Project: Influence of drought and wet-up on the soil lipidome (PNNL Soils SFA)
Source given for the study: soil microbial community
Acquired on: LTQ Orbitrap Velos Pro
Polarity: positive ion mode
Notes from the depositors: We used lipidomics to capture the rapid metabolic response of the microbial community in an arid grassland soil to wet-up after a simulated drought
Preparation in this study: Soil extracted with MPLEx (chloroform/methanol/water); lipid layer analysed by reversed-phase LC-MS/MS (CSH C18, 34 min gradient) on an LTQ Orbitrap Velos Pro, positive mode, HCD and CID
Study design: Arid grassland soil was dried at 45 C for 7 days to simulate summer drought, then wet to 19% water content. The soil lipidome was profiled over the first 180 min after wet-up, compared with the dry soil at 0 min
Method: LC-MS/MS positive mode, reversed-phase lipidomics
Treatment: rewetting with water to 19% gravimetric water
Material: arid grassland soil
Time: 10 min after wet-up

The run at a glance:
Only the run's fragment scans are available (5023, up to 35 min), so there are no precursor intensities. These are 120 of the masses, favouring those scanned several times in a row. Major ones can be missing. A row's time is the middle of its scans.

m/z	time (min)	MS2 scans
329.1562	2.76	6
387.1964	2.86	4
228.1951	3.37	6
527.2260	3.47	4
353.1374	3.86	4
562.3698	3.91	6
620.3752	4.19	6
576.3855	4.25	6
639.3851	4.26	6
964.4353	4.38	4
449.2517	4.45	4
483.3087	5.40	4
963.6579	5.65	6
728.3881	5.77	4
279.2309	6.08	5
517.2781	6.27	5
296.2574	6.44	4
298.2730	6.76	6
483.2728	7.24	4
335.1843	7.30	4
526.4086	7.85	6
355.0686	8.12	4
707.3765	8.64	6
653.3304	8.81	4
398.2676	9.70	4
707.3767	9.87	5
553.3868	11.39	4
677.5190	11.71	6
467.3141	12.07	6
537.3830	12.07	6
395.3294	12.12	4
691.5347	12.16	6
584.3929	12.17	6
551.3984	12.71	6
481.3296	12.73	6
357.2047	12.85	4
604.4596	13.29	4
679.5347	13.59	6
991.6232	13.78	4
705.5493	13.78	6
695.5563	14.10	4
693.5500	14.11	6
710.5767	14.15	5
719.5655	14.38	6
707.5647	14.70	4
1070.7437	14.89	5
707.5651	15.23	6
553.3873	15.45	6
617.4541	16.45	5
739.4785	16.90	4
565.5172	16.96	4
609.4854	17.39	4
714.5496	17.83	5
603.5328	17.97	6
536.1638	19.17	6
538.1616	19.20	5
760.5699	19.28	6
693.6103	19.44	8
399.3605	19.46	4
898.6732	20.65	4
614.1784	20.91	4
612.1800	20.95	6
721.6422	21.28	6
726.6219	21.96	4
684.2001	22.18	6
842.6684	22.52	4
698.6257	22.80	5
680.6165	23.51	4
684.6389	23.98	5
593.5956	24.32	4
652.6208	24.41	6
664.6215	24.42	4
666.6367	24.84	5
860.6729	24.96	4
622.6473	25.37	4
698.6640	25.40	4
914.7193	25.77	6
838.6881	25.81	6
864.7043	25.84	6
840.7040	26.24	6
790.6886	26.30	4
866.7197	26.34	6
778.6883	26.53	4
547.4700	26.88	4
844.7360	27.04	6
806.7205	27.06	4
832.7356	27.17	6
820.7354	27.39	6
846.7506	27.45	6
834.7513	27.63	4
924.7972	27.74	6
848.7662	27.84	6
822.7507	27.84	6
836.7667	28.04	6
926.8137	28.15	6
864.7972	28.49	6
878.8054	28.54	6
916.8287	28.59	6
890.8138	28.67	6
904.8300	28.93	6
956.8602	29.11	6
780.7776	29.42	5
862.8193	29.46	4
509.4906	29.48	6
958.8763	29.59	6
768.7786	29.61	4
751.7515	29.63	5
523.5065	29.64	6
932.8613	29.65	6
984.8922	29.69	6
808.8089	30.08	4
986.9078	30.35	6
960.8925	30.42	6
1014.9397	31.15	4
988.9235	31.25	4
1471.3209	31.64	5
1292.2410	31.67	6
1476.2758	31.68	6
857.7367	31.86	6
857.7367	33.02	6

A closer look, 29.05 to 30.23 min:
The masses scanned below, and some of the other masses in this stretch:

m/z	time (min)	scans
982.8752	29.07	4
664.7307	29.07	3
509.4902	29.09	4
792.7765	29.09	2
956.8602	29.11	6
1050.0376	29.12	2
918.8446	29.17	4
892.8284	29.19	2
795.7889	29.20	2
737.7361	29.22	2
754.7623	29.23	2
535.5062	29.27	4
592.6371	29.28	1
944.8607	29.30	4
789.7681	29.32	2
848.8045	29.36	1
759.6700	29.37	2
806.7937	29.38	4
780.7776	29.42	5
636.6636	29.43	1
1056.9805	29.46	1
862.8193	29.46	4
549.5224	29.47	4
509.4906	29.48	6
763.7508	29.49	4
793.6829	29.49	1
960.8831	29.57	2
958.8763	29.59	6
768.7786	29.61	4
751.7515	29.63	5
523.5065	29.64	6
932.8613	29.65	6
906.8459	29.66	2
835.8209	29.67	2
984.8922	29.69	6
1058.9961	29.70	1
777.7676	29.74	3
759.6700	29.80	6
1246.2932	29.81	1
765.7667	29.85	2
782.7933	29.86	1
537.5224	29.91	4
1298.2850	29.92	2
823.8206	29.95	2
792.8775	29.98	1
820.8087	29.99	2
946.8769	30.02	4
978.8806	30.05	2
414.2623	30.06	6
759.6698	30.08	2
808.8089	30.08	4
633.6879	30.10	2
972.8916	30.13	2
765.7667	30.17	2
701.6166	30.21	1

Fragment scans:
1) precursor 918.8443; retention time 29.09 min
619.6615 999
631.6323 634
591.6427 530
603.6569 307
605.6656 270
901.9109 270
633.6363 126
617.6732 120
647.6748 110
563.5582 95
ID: Best ion formula, uncertain: C58H112NO6+.

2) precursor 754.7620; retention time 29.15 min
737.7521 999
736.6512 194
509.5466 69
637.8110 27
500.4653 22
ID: Best ion formula, uncertain: C48H100NO4+. This ion alone may not settle the call.

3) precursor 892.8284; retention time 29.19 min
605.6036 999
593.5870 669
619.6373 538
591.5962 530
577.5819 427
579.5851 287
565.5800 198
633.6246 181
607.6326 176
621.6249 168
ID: Best ion formula, uncertain: C56H110NO6+.

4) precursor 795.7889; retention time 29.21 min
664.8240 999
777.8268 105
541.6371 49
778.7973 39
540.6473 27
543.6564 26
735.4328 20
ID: Best ion formula, uncertain: C50H103N2O4+. This ion alone may not settle the call. Much of the strong signal is not assigned to this ion.

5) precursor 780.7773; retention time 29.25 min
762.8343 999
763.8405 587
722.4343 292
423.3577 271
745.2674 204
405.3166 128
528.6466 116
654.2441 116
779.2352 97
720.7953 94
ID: Best ion formula, uncertain: C50H102NO4+. A better scan would help confirm this.

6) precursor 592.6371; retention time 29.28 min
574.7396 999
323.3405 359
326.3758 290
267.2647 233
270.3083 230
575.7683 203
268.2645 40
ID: Best ion formula, uncertain: C40H82NO+. A better scan would help confirm this.

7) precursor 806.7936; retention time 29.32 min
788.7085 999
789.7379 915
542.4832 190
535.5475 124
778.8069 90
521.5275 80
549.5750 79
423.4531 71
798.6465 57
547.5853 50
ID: Best ion formula, uncertain: C52H104NO4+. A better scan would help confirm this.

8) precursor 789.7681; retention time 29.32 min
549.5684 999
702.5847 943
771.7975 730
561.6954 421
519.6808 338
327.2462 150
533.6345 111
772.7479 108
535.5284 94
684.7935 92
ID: Best ion formula, uncertain: C52H101O4+. This ion alone may not settle the call.

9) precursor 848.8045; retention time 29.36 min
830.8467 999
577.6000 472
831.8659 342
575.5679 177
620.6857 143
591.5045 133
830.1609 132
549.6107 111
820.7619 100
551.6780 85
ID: Best ion formula, uncertain: C54H106NO5+. A better scan would help confirm this.

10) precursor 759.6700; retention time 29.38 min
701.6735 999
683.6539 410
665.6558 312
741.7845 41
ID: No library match. Candidate ion formulas, none certain: C44H92N2O5P+, score 0.20.

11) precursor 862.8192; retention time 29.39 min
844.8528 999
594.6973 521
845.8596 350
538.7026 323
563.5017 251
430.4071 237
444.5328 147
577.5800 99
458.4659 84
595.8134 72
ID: Best ion formula, uncertain: C55H108NO5+. A better scan would help confirm this.

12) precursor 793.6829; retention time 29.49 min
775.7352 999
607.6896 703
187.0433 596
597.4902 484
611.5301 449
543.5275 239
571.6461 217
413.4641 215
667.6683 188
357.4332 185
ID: The ion is C56H89O2+. A better scan would help confirm this. Much of the strong signal is not assigned to this ion.

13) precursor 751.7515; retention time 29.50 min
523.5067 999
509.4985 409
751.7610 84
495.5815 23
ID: Best ion formula, uncertain: C49H99O4+.
Peak assignments: m/z 523.5067 C34H67O3+

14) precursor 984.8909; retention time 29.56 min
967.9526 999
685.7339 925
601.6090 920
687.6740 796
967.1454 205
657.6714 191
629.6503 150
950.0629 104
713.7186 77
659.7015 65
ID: Best ion formula, uncertain: C63H118NO6+.

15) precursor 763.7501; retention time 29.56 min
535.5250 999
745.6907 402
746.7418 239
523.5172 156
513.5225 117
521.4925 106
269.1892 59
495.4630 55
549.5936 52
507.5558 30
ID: Best ion formula, uncertain: C50H99O4+. A better scan would help confirm this. Much of the strong signal is not assigned to this ion.

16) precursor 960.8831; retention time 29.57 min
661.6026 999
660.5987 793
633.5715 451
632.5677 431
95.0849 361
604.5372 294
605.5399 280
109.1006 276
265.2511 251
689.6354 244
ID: The ion is C61H116NO6+. The selected precursor is its M+2 isotope peak.

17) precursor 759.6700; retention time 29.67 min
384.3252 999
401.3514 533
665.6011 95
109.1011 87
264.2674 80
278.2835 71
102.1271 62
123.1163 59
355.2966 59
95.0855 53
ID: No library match. No confident formula. Low-mass fragments fit 123.1163 C9H15+, 109.1011 C8H13+, 102.1271 C6H16N+, 95.0855 C7H11+.

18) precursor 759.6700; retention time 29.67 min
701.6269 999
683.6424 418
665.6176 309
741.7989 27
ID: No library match. Candidate ion formulas, none certain: C44H92N2O5P+, score 0.10.

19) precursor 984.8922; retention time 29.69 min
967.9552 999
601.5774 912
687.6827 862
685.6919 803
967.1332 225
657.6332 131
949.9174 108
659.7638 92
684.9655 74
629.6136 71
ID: Best ion formula, uncertain: C63H118NO6+.

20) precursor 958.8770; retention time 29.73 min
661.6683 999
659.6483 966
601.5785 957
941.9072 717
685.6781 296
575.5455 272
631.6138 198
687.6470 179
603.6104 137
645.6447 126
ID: Best ion formula, uncertain: C61H116NO6+.

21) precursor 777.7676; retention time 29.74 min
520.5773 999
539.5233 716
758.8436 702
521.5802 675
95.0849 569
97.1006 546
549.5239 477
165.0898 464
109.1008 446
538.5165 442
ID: Best ion formula, uncertain: C51H101O4+. A better scan would help confirm this.

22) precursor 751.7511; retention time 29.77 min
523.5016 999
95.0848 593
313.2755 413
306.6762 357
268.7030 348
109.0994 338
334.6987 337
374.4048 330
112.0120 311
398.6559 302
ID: Best ion formula, uncertain: C49H99O4+.

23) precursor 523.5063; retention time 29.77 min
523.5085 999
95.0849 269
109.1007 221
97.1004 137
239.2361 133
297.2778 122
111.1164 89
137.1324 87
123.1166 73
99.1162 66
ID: Best ion formula, uncertain: C34H67O3+. A better scan would help confirm this.
Peak assignments: m/z 523.5085 C34H67O3+ (precursor); m/z 297.2778 C19H37O2+; m/z 239.2361 C16H31O+; m/z 137.1324 C10H17+; m/z 123.1166 C9H15+; m/z 111.1164 C8H15+; m/z 109.1007 C8H13+; m/z 99.1162 C7H15+; m/z 97.1004 C7H13+; m/z 95.0849 C7H11+

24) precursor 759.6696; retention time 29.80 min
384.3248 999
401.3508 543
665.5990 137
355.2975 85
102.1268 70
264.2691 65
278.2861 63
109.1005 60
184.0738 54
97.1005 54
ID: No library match. Candidate ion formulas, none certain: C44H92N2O5P+, score 0.13; C51H87N2O2+, score 0.09. Low-mass fragments fit 109.1005 C8H13+, 102.1268 C6H16N+, 97.1005 C7H13+.

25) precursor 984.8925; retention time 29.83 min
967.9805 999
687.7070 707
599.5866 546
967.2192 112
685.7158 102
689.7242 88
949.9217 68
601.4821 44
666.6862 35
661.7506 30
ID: The ion is C63H118NO6+.

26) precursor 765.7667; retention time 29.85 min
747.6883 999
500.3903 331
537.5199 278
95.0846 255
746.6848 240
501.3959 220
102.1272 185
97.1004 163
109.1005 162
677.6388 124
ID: Best ion formula, uncertain: C50H101O4+. A better scan would help confirm this.

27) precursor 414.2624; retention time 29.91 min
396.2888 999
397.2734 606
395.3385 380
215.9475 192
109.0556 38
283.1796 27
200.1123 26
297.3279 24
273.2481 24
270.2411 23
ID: The ion is C25H36NO4+. A better scan would help confirm this. Much of the strong signal is not assigned to this ion.

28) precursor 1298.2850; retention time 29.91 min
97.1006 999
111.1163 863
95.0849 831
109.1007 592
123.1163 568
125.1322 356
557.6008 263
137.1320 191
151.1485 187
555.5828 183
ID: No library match. No confident formula. Low-mass fragments fit 137.1320 C10H17+, 125.1322 C9H17+, 123.1163 C9H15+, 111.1163 C8H15+, 109.1007 C8H13+, 97.1006 C7H13+, 95.0849 C7H11+.

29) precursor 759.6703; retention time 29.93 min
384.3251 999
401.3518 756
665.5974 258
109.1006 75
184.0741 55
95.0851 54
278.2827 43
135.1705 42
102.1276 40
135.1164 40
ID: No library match. No confident formula. Low-mass fragments fit 109.1006 C8H13+, 95.0851 C7H11+.

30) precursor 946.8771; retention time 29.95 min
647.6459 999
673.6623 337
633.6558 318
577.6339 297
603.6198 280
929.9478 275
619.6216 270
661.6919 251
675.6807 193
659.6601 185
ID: Best ion formula, uncertain: C60H116NO6+.

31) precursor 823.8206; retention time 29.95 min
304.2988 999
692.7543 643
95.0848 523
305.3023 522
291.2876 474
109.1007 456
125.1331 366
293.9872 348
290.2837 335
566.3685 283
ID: Best ion formula, uncertain: C52H107N2O4+. A better scan would help confirm this.

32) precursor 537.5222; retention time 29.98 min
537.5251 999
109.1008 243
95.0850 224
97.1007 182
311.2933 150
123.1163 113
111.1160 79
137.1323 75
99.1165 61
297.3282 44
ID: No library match. Candidate ion formulas, none certain: C35H69O3+, score 0.88. Top candidate: [M+H]+ of C35H68O3. Assuming C35H69O3+: fragments: 311.2933 C20H39O2+, 137.1323 C10H17+, 123.1163 C9H15+, 111.1160 C8H15+, 109.1008 C8H13+, 99.1165 C7H15+, 97.1007 C7H13+, 95.0850 C7H11+.

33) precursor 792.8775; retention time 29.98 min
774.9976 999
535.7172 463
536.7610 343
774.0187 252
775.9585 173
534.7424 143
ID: Best ion formula, uncertain: C54H112NO+. The selected precursor is its M+2 isotope peak.

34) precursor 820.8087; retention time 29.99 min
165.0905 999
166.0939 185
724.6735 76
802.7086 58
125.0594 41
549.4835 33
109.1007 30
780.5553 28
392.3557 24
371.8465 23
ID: The ion is C53H106NO4+. A better scan would help confirm this.
Peak assignments: m/z 165.0905 C10H13O2+; m/z 125.0594 C7H9O2+

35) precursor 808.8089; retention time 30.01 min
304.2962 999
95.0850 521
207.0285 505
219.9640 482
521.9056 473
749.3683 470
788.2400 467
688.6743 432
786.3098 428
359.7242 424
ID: Best ion formula, uncertain: C52H106NO4+. A better scan would help confirm this.

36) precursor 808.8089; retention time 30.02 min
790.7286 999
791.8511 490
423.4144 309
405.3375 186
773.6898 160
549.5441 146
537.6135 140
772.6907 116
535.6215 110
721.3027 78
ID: Best ion formula, uncertain: C52H106NO4+. A better scan would help confirm this.

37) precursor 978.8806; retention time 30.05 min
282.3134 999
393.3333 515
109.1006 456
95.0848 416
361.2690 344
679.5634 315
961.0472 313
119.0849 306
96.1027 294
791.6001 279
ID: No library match. No confident formula. Low-mass fragments fit 119.0849 C9H11+, 109.1006 C8H13+, 95.0848 C7H11+.

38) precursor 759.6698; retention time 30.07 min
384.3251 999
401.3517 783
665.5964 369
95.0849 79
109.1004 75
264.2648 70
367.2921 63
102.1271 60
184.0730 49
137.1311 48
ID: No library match. Candidate ion formulas, none certain: C44H92N2O5P+, score 0.16. Low-mass fragments fit 109.1004 C8H13+, 102.1271 C6H16N+, 95.0849 C7H11+.

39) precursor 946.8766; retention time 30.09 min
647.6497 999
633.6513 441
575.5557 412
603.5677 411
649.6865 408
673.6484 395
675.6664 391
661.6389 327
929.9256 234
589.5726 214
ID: Best ion formula, uncertain: C60H116NO6+.

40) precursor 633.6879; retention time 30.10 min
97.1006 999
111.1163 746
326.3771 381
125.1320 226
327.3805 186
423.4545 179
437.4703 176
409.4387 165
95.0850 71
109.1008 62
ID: Likely formula C44H88O ([M+H]+, ion C44H89O+).
Chance of each structure for C44H88O [M+H]+: 2-dotetracontyloxirane, CCCCCCCCCCCCCCCCCCCCCCCCCCCCCCCCCCCCCCCCCCC1CO1 4%; tetratetracontan-22-one, CCCCCCCCCCCCCCCCCCCCCCC(=O)CCCCCCCCCCCCCCCCCCCCC 4%; something else 92%
Peak assignments: m/z 437.4703 C30H61O+; m/z 423.4545 C29H59O+; m/z 409.4387 C28H57O+; m/z 125.1320 C9H17+; m/z 111.1163 C8H15+; m/z 109.1008 C8H13+; m/z 97.1006 C7H13+; m/z 95.0850 C7H11+

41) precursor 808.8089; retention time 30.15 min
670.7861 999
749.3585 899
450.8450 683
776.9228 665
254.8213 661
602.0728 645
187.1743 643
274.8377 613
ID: Best ion formula, uncertain: C52H106NO4+. A better scan would help confirm this.

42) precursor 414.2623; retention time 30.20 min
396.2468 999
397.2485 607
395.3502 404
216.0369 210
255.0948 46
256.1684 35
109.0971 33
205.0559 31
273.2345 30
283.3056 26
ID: Best ion formula, uncertain: C25H36NO4+. A better scan would help confirm this.

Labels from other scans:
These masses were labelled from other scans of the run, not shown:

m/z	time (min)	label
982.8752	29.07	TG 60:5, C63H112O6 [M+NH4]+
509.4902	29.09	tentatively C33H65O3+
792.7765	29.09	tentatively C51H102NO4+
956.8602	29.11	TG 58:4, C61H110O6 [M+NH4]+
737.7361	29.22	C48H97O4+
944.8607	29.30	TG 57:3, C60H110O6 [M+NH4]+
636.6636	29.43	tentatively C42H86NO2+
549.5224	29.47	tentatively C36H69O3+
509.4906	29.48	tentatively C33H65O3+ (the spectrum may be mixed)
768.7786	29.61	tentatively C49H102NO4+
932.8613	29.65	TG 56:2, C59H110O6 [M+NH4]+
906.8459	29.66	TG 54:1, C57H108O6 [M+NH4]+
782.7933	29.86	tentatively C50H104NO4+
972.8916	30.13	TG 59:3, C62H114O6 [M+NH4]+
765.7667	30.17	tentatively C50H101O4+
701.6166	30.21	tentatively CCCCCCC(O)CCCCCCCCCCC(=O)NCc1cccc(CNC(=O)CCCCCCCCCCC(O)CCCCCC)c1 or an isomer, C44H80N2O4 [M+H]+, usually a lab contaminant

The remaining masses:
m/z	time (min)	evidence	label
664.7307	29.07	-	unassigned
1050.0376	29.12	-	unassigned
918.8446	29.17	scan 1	tentatively C58H112NO6+
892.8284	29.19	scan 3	tentatively C56H110NO6+
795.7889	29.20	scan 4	tentatively C50H103N2O4+ (the spectrum may be mixed)
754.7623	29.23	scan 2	tentatively C48H100NO4+
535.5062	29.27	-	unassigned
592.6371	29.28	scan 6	tentatively C40H82NO+
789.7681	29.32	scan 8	tentatively C52H101O4+
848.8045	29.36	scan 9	tentatively C54H106NO5+
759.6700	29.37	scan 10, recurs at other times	unassigned (perhaps background, or a peak's tail)
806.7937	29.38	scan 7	tentatively C52H104NO4+
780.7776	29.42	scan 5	tentatively C50H102NO4+
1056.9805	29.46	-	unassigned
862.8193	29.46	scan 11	tentatively C55H108NO5+
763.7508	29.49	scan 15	tentatively C50H99O4+ (the spectrum may be mixed)
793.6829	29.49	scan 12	probably C56H89O2+ (the spectrum may be mixed)
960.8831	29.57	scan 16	perhaps an isotope peak of C61H116NO6+
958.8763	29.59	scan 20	tentatively C61H116NO6+
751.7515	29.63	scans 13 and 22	tentatively C49H99O4+
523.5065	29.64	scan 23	tentatively C34H67O3+
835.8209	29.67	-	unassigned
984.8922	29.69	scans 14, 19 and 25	tentatively C63H118NO6+
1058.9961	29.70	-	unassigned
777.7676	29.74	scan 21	tentatively C51H101O4+
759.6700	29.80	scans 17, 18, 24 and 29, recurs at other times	unassigned (perhaps background, or a peak's tail)
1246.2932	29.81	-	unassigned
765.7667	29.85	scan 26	tentatively C50H101O4+
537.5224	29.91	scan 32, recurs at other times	unassigned (perhaps background, or a peak's tail)
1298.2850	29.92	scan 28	unassigned
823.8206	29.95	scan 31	tentatively C52H107N2O4+
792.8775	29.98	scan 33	perhaps an isotope peak of C54H112NO+
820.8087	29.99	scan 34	probably C53H106NO4+
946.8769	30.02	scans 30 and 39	tentatively C60H116NO6+
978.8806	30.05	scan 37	unassigned
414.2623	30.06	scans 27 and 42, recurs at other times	probably C25H36NO4+ (the spectrum may be mixed) (perhaps background, or a peak's tail)
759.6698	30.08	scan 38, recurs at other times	unassigned (perhaps background, or a peak's tail)
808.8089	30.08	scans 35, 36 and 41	tentatively C52H106NO4+
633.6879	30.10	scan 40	probably C44H88O [M+H]+